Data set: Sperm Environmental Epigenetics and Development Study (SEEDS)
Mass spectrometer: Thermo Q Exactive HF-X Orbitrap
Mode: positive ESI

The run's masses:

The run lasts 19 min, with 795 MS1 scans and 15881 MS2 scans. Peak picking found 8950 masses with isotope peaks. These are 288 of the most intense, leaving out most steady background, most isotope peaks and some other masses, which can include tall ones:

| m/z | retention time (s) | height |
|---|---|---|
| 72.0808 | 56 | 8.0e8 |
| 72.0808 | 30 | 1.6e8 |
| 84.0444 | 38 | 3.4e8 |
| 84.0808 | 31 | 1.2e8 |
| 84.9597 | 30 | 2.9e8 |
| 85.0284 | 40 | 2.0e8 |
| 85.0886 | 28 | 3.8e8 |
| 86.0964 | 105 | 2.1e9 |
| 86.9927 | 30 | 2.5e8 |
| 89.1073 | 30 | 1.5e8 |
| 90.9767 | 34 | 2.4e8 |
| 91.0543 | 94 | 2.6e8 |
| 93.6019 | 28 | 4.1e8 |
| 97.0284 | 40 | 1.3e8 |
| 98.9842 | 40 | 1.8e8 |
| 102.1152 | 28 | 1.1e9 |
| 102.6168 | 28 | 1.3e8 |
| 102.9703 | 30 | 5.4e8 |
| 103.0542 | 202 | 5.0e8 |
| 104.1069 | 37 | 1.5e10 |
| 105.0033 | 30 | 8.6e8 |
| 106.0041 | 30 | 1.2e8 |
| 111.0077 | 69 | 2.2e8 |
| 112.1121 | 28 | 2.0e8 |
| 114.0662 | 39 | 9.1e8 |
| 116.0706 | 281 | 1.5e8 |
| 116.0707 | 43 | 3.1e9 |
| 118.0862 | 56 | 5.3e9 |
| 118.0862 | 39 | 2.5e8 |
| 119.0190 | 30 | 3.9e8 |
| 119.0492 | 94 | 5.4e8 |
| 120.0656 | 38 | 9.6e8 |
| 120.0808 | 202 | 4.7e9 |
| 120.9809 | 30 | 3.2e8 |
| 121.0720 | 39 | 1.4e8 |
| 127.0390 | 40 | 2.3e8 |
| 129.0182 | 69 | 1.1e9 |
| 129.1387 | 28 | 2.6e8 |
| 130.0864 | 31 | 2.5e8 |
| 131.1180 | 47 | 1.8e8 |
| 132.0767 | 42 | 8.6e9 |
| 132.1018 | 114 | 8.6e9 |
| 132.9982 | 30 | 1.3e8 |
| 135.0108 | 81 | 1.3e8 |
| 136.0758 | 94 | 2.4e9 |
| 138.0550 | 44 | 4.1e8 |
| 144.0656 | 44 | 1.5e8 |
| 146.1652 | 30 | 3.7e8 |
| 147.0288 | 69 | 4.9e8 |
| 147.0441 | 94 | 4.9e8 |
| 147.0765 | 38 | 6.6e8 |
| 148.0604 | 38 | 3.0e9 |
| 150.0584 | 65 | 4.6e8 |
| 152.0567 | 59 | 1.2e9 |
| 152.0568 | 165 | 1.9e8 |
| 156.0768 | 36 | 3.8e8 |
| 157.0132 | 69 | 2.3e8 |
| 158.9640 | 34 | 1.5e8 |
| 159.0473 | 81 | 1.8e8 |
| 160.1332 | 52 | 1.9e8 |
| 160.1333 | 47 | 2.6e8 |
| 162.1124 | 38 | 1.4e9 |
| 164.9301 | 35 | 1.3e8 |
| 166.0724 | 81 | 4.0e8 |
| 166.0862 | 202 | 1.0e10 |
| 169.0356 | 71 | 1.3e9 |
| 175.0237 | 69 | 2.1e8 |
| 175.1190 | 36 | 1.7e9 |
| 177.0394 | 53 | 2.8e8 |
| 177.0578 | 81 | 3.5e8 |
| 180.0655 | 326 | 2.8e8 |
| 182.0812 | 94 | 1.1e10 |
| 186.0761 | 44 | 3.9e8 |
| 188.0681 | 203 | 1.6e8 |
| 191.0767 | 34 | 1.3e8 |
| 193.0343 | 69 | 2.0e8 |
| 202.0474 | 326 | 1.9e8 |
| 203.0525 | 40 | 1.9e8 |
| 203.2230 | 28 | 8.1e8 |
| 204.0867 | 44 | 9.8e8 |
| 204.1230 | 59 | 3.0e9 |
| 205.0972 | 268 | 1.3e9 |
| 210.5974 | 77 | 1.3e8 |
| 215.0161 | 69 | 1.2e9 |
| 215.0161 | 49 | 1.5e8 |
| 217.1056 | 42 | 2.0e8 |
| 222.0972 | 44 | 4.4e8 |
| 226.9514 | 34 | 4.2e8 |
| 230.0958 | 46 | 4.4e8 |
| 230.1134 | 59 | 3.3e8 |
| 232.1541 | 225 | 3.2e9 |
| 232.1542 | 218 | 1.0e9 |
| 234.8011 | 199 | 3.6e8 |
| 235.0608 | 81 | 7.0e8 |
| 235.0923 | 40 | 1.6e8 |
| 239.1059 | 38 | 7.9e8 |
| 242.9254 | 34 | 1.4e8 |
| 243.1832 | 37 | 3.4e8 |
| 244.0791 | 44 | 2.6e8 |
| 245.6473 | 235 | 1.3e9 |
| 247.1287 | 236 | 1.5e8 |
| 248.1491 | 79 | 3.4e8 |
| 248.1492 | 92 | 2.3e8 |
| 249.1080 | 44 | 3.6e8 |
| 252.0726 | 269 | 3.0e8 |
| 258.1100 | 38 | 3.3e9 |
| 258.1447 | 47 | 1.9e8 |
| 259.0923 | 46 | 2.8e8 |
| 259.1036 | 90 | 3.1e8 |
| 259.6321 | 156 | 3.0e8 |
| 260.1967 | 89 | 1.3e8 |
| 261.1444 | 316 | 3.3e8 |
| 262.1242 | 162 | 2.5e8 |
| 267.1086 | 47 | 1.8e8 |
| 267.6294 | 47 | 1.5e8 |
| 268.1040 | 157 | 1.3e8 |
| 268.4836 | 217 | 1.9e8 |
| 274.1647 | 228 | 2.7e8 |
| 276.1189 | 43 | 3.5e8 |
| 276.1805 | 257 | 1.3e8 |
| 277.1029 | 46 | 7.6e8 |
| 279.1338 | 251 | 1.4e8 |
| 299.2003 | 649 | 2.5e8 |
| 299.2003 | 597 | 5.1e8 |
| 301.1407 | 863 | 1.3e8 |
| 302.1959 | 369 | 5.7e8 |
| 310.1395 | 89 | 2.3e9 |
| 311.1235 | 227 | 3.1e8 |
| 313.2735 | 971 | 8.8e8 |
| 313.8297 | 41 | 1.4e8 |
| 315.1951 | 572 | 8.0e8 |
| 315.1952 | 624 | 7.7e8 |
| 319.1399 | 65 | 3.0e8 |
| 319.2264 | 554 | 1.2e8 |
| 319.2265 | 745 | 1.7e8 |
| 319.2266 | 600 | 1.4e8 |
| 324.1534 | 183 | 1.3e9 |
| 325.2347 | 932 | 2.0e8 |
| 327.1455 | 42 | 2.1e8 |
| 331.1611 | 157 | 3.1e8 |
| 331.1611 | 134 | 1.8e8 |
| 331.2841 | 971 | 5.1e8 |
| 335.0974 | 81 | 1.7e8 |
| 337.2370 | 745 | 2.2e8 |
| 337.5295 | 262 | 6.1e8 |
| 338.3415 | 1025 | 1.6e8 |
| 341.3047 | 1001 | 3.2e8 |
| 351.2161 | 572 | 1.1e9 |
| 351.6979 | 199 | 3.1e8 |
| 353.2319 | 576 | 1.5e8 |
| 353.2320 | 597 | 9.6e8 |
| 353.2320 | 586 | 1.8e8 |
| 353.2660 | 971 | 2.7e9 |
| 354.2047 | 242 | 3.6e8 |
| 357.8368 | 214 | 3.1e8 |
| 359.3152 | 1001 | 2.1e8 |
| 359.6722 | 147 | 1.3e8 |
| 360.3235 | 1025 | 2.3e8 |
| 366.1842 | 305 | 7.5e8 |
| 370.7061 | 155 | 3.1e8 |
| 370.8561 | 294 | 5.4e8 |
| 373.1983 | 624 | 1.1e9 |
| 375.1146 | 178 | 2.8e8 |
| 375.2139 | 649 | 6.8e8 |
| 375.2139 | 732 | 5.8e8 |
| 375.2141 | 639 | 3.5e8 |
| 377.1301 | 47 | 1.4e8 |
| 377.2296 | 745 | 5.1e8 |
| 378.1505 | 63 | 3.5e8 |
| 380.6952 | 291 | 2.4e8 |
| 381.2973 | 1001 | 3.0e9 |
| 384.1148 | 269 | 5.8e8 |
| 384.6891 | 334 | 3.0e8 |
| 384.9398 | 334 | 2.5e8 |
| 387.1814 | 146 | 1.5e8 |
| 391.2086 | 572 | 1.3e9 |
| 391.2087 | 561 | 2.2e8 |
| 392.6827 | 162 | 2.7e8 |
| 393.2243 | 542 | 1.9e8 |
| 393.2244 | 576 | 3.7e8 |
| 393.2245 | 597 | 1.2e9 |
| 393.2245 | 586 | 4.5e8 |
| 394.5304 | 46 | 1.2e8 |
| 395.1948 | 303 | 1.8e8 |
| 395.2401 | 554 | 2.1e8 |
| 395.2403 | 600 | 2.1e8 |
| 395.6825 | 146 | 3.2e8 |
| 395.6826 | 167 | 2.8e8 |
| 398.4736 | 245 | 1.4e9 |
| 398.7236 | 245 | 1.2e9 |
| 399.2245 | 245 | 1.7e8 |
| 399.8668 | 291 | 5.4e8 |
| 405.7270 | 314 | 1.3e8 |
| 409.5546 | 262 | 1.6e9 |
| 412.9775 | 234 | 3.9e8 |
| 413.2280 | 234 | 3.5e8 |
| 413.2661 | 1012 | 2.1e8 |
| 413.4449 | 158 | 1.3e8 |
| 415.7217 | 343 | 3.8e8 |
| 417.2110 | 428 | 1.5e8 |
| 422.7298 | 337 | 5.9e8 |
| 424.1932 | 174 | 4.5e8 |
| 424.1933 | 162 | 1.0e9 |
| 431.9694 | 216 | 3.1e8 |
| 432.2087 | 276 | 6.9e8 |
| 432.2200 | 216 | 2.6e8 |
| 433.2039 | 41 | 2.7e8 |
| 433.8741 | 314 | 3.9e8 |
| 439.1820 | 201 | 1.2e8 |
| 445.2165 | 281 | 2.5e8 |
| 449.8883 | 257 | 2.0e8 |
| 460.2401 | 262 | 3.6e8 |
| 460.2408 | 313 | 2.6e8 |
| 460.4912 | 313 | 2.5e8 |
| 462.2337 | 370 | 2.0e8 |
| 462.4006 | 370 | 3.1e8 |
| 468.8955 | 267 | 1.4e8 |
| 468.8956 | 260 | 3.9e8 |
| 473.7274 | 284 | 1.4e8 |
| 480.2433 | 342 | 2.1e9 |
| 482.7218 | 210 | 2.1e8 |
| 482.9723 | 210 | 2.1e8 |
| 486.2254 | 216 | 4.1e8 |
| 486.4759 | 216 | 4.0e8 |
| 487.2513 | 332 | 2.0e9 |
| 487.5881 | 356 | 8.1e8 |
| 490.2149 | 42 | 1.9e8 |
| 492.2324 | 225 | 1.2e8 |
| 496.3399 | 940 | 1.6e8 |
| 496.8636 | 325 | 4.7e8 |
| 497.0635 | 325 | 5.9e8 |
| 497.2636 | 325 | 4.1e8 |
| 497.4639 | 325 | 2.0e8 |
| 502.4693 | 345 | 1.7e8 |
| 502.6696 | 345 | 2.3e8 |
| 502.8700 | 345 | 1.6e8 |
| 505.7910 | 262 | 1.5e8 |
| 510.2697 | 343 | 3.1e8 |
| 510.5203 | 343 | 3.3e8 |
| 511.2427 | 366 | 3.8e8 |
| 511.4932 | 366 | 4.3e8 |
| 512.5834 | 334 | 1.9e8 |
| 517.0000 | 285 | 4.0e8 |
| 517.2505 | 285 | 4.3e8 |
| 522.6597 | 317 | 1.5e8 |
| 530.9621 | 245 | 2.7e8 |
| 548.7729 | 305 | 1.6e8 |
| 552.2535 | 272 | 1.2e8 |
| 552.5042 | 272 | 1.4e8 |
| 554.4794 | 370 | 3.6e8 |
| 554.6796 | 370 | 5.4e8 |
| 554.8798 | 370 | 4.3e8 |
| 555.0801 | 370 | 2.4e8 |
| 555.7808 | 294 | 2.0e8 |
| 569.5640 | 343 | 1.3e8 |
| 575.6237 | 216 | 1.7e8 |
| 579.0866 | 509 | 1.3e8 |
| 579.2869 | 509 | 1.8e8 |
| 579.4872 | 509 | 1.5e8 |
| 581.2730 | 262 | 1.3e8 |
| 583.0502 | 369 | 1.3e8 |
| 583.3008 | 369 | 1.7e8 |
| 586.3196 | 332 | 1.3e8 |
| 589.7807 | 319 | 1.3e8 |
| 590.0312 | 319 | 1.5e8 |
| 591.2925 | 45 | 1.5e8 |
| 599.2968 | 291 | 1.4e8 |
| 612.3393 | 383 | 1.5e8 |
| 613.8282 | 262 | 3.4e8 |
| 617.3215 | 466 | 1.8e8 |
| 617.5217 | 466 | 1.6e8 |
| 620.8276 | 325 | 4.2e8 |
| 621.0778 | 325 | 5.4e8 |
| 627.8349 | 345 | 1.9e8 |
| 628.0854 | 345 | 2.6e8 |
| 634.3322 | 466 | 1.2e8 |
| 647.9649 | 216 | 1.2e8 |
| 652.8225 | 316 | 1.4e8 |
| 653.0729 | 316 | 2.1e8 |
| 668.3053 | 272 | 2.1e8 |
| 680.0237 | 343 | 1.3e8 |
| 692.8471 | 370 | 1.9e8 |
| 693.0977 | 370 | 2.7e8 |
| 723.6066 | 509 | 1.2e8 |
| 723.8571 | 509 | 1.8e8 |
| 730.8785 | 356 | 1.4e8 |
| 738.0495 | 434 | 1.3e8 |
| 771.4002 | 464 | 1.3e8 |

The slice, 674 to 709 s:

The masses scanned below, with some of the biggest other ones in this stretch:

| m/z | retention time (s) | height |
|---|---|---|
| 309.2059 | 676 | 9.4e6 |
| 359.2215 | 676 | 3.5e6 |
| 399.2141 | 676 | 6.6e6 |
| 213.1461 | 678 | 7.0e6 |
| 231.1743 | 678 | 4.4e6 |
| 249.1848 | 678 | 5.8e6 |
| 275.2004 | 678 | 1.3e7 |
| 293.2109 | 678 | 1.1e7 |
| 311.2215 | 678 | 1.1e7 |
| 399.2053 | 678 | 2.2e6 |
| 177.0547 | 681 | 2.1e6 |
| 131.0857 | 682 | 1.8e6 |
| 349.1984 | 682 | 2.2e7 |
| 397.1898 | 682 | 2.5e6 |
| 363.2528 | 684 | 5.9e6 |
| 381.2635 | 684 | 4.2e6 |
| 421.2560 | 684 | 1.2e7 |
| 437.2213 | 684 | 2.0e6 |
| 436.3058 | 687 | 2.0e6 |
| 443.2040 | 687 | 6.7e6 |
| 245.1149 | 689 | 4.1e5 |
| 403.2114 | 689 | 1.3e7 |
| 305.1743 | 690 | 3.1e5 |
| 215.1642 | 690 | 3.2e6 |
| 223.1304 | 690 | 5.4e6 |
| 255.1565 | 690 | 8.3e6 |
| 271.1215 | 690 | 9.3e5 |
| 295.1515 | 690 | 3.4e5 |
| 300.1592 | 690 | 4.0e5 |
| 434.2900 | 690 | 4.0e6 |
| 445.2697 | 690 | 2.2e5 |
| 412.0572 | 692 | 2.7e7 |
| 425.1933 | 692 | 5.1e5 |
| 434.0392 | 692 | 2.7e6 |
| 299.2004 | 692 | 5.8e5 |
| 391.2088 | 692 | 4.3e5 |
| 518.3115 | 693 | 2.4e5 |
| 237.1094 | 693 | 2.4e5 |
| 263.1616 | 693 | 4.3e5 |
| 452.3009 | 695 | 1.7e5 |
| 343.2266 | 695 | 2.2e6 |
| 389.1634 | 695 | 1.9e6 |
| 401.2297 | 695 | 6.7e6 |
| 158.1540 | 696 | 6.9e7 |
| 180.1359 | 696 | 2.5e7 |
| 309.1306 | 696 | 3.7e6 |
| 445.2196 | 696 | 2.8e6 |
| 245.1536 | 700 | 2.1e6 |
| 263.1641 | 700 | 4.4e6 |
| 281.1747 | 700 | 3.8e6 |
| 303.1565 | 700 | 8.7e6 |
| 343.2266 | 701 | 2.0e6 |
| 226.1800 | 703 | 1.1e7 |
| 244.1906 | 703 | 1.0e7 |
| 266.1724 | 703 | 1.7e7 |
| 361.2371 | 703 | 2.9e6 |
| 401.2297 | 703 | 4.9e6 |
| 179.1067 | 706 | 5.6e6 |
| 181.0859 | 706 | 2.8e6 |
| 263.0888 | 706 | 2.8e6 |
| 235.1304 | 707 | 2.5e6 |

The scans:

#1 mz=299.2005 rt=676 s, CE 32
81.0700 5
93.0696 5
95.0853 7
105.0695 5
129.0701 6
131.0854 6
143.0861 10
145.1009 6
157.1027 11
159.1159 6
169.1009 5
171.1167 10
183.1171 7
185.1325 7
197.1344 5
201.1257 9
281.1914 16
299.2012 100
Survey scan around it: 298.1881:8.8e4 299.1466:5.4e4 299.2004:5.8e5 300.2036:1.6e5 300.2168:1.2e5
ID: Composition C20H27O2+; not identified further. Estimated probability 1.00.
Candidates for C20H30O4 [M+H-2H2O]+, with the chance of each:
- Prostaglandin J2, CCCCCC(O)C=CC1C(=O)C=CC1CC=CCCCC(=O)O, p=0.12
- something else, p=0.88
Fragment ions:
- 299.2012 = C20H27O2+ (precursor)
- 185.1325 = C14H17+
- 183.1171 = C14H15+
- 171.1167 = C13H15+
- 169.1009 = C13H13+
- 145.1009 = C11H13+
- 143.0861 = C11H11+
- 131.0854 = C10H11+
- 129.0701 = C10H9+
- 105.0695 = C8H9+
- 95.0853 = C7H11+
- 93.0696 = C7H9+
- 81.0700 = C6H9+

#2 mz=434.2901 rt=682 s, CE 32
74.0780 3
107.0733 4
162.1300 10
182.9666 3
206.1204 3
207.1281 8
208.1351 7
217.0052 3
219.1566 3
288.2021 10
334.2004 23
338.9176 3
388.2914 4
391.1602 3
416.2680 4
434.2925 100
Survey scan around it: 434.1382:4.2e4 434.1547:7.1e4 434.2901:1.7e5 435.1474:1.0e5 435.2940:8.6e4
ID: Composition C25H40NO5+; not identified further. This scan alone may not settle the call.

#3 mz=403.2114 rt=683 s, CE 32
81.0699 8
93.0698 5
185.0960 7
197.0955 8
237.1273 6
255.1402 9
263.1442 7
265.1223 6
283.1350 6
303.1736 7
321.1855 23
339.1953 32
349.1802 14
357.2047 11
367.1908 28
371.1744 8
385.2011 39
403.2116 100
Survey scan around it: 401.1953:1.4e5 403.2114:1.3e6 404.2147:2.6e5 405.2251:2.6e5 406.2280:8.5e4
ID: Composition C23H31O6+; not identified further. Estimated probability 0.99.
Fragment ions:
- 403.2116 = C23H31O6+ (precursor)
- 385.2011 = C23H29O5+ loss of H2O
- 367.1908 = C23H27O4+ loss of 2 H2O
- 349.1802 = C23H25O3+ loss of 3 H2O
- 339.1953 = C22H27O3+ loss of CH2O2 + H2O
- 321.1855 = C22H25O2+
- 303.1736 = C22H23O+
- 237.1273 = C17H17O+
- 197.0955 = C14H13O+
- 185.0960 = C13H13O+
- 93.0698 = C7H9+
- 81.0699 = C6H9+

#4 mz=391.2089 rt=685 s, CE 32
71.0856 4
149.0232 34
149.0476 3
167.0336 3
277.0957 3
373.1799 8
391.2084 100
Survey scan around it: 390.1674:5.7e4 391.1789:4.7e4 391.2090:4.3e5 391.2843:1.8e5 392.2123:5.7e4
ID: Likely formula C20H32O6 ([M+Na]+, ion C20H32NaO6+). Estimated probability 0.90.
Candidates for C20H32O6 [M+Na]+, with the chance of each:
- Rhomotoxin, CC1(O)CC23CC(O)C4(O)C(C5OC5C4(C)C)C(C)(O)C2CCC1C3O, p=0.46
- something else, p=0.54
Fragment ions:
- 391.2084 = C20H32NaO6+ (precursor)
- 167.0336 = C8H7O4+
- 149.0232 = C8H5O3+
- 71.0856 = C5H11+

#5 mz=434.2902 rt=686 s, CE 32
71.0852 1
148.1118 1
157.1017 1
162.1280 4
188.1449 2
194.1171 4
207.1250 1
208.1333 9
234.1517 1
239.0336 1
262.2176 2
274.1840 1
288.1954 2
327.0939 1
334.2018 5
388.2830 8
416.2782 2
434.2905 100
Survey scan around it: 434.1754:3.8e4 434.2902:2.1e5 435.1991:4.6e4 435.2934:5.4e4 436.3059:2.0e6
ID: Composition C25H40NO5+; not identified further. Estimated probability 0.98.
Fragment ions:
- 434.2905 = C25H40NO5+ (precursor)
- 334.2018 = C19H28NO4+
- 288.1954 = C18H26NO2+
- 262.2176 = C17H28NO+
- 208.1333 = C12H18NO2+
- 207.1250 = C12H17NO2+•
- 194.1171 = C11H16NO2+
- 162.1280 = C11H16N+
- 157.1017 = C12H13+
- 148.1118 = C10H14N+
- 71.0852 = C5H11+

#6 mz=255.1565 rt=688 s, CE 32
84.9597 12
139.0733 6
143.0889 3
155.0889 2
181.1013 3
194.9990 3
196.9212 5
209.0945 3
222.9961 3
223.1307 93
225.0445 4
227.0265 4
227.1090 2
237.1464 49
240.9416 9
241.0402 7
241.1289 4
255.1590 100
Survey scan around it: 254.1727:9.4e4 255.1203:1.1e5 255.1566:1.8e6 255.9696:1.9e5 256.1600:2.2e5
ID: Neutral losses: H2O to 237.1464, CH4O to 223.1307. Tentative formulas, best first: C12H24NaO4+, score 0.24.

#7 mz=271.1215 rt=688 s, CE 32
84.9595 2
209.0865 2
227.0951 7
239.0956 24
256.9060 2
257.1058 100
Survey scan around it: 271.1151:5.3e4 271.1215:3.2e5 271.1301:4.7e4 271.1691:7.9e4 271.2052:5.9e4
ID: Reads as metal adduct ion. Estimated probability 0.72.

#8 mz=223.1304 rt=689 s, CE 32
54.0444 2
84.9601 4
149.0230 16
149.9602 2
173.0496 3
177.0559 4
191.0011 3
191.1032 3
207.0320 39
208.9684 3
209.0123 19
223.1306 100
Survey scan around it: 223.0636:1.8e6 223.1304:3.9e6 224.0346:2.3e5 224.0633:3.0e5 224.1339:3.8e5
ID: Reads as siloxane background ion. Estimated probability 0.95.

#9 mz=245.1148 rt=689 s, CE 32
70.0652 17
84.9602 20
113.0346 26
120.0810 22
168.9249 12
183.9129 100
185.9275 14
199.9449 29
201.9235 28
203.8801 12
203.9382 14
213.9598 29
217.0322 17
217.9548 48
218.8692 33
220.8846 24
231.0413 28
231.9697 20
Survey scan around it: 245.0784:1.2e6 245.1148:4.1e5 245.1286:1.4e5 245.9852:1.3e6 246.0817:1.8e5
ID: Reads as inorganic or metal-containing ion. Estimated probability 0.80. The spectrum may be mixed.

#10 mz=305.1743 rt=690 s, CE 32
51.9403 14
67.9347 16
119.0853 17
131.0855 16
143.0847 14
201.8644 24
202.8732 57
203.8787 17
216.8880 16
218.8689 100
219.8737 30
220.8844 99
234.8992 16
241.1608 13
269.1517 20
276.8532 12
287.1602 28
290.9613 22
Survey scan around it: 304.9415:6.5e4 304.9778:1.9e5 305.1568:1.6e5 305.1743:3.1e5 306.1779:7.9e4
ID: Composition C18H25O4+; not identified further. This scan alone may not settle the call. Much of the strong signal is not assigned to this ion. The spectrum may be mixed.

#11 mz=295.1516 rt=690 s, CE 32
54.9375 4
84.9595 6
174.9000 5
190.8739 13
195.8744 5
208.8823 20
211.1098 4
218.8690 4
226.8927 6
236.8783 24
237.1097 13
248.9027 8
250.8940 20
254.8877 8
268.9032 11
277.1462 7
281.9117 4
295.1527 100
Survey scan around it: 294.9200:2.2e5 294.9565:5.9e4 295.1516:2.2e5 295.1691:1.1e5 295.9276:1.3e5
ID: Reads as inorganic or metal-containing ion. Estimated probability 0.80. The spectrum may be mixed.

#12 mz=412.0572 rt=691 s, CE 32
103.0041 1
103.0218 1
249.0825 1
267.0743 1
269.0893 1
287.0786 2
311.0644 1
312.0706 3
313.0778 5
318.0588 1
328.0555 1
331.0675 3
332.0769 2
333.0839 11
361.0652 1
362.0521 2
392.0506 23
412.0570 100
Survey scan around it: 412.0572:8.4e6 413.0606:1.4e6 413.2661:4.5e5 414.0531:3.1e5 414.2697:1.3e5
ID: Likely Carboxylic acid celecoxib, NS(=O)(=O)c1ccc(-n2nc(C(F)(F)F)cc2-c2ccc(C(=O)O)cc2)cc1 (C17H12F3N3O4S, [M+H]+). Estimated probability 0.82.
Candidates for C17H12F3N3O4S [M+H]+, with the chance of each:
- Carboxylic acid celecoxib, NS(=O)(=O)c1ccc(-n2nc(C(F)(F)F)cc2-c2ccc(C(=O)O)cc2)cc1, p=0.82
- something else, p=0.18
Fragment ions:
- 412.0570 = C17H13F3N3O4S+ (precursor)
- 392.0506 = C17H12F2N3O4S+ loss of HF
- 333.0839 = C17H12F3N2O2+ (*c1ccc(-n2nc(C(F)(F)F)cc2-c2ccc(C(=O)O)cc2)cc1)
- 332.0769 = C17H11F3N2O2+•
- 318.0588 = C16H13FNO3S+ loss of CF2N2O
- 313.0778 = C17H11F2N2O2+ loss of H2FNO2S
- 312.0706 = C17H10F2N2O2+•
- 311.0644 = C14H10F3N2O3+
- 287.0786 = C16H10F3N2+
- 267.0743 = C13H10F3N2O+
- 249.0825 = C16H10FN2+

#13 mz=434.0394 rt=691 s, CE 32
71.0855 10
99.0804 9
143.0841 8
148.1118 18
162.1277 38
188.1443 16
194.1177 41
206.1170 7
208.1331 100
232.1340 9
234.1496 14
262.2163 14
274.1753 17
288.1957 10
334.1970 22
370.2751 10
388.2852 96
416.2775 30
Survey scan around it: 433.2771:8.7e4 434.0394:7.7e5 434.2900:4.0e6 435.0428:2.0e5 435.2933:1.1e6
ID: Comes out with scan 12, and together they fit one molecule, C17H12F3N3O4S, as [M+H]+ there and [M+Na]+ here. From this scan alone: Low-mass fragments fit 162.1277 C11H16N+, 148.1118 C10H14N+, 99.0804 C6H11O+, 71.0855 C5H11+. The spectrum may be mixed.

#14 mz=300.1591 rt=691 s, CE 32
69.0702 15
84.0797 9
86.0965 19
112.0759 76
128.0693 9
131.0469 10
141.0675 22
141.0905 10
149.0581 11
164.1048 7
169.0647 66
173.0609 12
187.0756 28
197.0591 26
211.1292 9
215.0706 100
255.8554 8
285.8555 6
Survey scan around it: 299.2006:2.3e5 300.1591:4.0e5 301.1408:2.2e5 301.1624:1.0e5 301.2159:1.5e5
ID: Tentative formulas, best first: C18H22NO3+, score 0.77. Assuming C18H22NO3+: peaks explained: 215.0706 C13H11O3+, 197.0591 C13H9O2+, 187.0756 C12H11O2+, 169.0647 C12H9O+, 141.0905 C8H13O2+, 112.0759 C6H10NO+, 86.0965 C5H12N+, 69.0702 C5H9+.

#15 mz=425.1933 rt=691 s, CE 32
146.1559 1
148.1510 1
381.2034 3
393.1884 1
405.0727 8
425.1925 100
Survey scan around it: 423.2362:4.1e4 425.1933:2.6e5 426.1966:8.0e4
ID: Best ion formula, uncertain: C23H30NaO6+. This scan alone may not settle the call.

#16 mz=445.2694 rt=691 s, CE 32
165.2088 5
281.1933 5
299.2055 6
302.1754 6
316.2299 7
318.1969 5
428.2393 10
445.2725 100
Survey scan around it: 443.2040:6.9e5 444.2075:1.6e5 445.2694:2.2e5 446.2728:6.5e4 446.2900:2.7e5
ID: Best ion formula, uncertain: C25H37N2O5+. This scan alone may not settle the call.

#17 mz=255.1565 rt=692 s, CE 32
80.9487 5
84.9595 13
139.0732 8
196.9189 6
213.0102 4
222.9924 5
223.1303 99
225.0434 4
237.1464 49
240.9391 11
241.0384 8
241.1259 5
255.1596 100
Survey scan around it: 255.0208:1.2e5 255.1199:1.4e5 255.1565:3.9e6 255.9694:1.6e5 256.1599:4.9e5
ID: Neutral losses: H2O to 237.1464, CH4O to 223.1303. Tentative formulas, best first: C12H24NaO4+, score 0.15.

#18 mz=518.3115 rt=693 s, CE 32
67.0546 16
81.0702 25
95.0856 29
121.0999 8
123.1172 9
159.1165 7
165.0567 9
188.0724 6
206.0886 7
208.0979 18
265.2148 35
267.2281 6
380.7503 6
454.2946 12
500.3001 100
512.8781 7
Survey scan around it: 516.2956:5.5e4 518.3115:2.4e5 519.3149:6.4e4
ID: Best ion formula, uncertain: C29H44NO7+. Estimated probability 0.87.
Fragment ions:
- 500.3001 = C29H42NO6+ loss of H2O
- 454.2946 = C28H40NO4+ loss of CH2O2 + H2O
- 208.0979 = C11H14NO3+
- 159.1165 = C12H15+
- 123.1172 = C9H15+
- 95.0856 = C7H11+
- 81.0702 = C6H9+
- 67.0546 = C5H7+

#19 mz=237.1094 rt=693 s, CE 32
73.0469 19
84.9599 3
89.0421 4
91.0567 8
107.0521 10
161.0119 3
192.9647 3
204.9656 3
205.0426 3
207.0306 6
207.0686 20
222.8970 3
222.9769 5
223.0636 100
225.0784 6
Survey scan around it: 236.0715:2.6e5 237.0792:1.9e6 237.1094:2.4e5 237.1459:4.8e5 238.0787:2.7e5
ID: Reads as siloxane background ion. Estimated probability 0.95. The spectrum may be mixed.

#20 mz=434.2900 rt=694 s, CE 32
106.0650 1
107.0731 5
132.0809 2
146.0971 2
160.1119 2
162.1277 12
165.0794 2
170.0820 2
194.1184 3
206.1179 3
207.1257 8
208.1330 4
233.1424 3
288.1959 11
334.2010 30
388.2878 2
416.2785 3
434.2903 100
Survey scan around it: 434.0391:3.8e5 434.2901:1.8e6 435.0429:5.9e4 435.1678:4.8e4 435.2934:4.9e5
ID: Composition C25H40NO5+; not identified further. Estimated probability 0.98.
Fragment ions:
- 434.2903 = C25H40NO5+ (precursor)
- 416.2785 = C25H38NO4+ loss of H2O
- 334.2010 = C19H28NO4+
- 288.1959 = C18H26NO2+
- 208.1330 = C12H18NO2+
- 207.1257 = C12H17NO2+•
- 206.1179 = C12H16NO2+
- 194.1184 = C11H16NO2+
- 170.0820 = C8H12NO3+
- 162.1277 = C11H16N+
- 160.1119 = C11H14N+
- 146.0971 = C10H12N+
- 132.0809 = C9H10N+
- 107.0731 = C7H9N+•
- 106.0650 = C7H8N+

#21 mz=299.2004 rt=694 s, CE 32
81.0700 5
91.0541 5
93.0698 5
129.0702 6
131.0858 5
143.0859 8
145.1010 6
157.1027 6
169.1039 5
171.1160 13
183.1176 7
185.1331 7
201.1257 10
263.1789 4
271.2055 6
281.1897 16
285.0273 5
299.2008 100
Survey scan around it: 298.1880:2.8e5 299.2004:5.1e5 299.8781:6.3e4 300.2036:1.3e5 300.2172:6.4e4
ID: Composition C20H27O2+; not identified further. Estimated probability 1.00.
Candidates for C20H30O4 [M+H-2H2O]+, with the chance of each:
- Prostaglandin J2, CCCCCC(O)C=CC1C(=O)C=CC1CC=CCCCC(=O)O, p=0.12
- something else, p=0.88
Fragment ions:
- 299.2008 = C20H27O2+ (precursor)
- 281.1897 = C20H25O+ loss of H2O
- 271.2055 = C19H27O+ loss of CO
- 263.1789 = C20H23+ loss of 2 H2O
- 185.1331 = C14H17+
- 183.1176 = C14H15+
- 171.1160 = C13H15+
- 145.1010 = C11H13+
- 143.0859 = C11H11+
- 131.0858 = C10H11+
- 129.0702 = C10H9+
- 93.0698 = C7H9+
- 91.0541 = C7H7+
- 81.0700 = C6H9+

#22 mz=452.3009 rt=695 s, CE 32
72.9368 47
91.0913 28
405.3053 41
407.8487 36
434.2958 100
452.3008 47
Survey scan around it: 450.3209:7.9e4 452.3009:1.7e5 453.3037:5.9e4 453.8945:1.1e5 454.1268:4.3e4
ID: Composition C25H42NO6+; not identified further. This scan alone may not settle the call. Much of the strong signal is not assigned to this ion.

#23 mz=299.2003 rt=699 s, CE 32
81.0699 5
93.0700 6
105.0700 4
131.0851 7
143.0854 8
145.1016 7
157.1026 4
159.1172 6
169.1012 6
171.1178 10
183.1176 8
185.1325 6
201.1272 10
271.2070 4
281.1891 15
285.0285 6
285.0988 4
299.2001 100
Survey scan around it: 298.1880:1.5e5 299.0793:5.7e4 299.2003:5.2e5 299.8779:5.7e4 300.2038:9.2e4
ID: Composition C20H27O2+; not identified further. Estimated probability 1.00.
Candidates for C20H30O4 [M+H-2H2O]+, with the chance of each:
- Prostaglandin J2, CCCCCC(O)C=CC1C(=O)C=CC1CC=CCCCC(=O)O, p=0.12
- something else, p=0.88
Fragment ions:
- 299.2001 = C20H27O2+ (precursor)
- 281.1891 = C20H25O+ loss of H2O
- 201.1272 = C14H17O+ loss of C6H10O
- 185.1325 = C14H17+
- 183.1176 = C14H15+
- 171.1178 = C13H15+
- 169.1012 = C13H13+
- 159.1172 = C12H15+
- 145.1016 = C11H13+
- 143.0854 = C11H11+
- 131.0851 = C10H11+
- 105.0700 = C8H9+
- 93.0700 = C7H9+
- 81.0699 = C6H9+

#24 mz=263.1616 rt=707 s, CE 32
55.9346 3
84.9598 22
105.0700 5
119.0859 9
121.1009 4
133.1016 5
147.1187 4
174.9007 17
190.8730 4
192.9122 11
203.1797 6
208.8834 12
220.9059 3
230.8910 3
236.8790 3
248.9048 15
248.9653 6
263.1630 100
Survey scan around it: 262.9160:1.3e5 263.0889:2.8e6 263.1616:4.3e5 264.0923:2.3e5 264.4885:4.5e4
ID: Reads as inorganic or metal-containing ion. This scan alone may not settle the call. Estimated probability 0.78. The spectrum may be mixed.

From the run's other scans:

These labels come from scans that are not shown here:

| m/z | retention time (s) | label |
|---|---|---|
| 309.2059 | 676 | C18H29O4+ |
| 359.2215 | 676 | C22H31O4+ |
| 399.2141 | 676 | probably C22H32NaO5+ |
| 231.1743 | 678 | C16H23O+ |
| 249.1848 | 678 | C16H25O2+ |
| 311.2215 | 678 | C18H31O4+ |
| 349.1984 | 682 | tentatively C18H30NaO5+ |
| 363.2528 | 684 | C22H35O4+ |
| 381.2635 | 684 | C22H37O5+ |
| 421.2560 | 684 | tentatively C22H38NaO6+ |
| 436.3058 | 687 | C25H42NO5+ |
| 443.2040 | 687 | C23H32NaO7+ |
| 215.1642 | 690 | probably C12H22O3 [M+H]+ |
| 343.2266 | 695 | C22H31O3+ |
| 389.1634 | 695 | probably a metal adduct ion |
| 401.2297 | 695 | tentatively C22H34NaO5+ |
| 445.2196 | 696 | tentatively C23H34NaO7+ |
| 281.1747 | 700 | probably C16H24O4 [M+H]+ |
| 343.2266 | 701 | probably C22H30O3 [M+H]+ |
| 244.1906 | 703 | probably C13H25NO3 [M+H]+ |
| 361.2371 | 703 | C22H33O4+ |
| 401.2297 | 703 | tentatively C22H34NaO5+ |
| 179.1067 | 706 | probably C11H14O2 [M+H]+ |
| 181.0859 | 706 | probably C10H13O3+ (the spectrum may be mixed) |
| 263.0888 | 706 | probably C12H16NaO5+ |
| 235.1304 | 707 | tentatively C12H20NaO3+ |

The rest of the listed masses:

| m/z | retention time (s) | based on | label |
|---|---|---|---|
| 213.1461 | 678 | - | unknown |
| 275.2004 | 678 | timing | probably [M+H-2H2O]+ of the molecule that gives 311.2215 (C18H30O4) |
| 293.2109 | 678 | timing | probably [M+H-H2O]+ of the molecule that gives 311.2215 (C18H30O4) |
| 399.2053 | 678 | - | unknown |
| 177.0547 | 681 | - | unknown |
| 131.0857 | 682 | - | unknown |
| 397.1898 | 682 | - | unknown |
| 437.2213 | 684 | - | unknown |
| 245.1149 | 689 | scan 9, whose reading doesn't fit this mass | unknown |
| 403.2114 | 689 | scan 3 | C23H31O6+ |
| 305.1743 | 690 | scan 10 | probably C18H25O4+ (the spectrum may be mixed) |
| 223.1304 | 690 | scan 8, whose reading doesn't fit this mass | unknown |
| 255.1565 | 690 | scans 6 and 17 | unknown |
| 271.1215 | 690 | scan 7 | probably a metal adduct ion |
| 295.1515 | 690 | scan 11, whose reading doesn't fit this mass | unknown |
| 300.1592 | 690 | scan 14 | unknown |
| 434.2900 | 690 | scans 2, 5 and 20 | probably C25H40NO5+ |
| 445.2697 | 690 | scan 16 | tentatively C25H37N2O5+ |
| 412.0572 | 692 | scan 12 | likely Carboxylic acid celecoxib, C17H12F3N3O4S [M+H]+ |
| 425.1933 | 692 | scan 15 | tentatively C23H30NaO6+ |
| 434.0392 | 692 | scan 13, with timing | probably [M+Na]+ of the molecule that gives 412.0572 (likely Carboxylic acid celecoxib) |
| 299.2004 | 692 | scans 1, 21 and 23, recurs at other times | C20H27O2+ (perhaps background, or a peak's tail) |
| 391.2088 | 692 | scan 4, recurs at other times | probably C20H32O6 [M+Na]+ (perhaps background, or a peak's tail) |
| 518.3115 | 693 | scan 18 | tentatively C29H44NO7+ |
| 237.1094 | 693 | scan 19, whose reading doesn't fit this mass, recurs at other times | unknown (perhaps background, or a peak's tail) |
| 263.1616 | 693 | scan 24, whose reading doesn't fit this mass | unknown |
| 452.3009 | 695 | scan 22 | probably C25H42NO6+ (the spectrum may be mixed) |
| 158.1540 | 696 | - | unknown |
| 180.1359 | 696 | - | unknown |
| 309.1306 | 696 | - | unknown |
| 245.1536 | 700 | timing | probably [M+H-2H2O]+ of the molecule that gives 281.1747 (C16H24O4) |
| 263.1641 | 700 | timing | probably [M+H-H2O]+ of the molecule that gives 281.1747 (C16H24O4) |
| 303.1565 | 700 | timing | probably [M+Na]+ of the molecule that gives 281.1747 (C16H24O4) |
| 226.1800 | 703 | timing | probably [M+H-H2O]+ of the molecule that gives 244.1906 (C13H25NO3) |
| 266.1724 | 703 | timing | probably [M+Na]+ of the molecule that gives 244.1906 (C13H25NO3) |

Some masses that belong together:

- At 678 s, 3 masses probably come from one molecule, C18H30O4: 311.2215 [M+H]+, 293.2109 [M+H-H2O]+ and 275.2004 [M+H-2H2O]+.
- At 692 s, 2 masses probably come from one molecule, likely Carboxylic acid celecoxib (C17H12F3N3O4S): 412.0572 [M+H]+ and 434.0392 [M+Na]+.
- At 700 s, 4 masses probably come from one molecule, C16H24O4: 281.1747 [M+H]+, 303.1565 [M+Na]+, 263.1641 [M+H-H2O]+ and 245.1536 [M+H-2H2O]+.
- At 703 s, 3 masses probably come from one molecule, C13H25NO3: 244.1906 [M+H]+, 266.1724 [M+Na]+ and 226.1800 [M+H-H2O]+.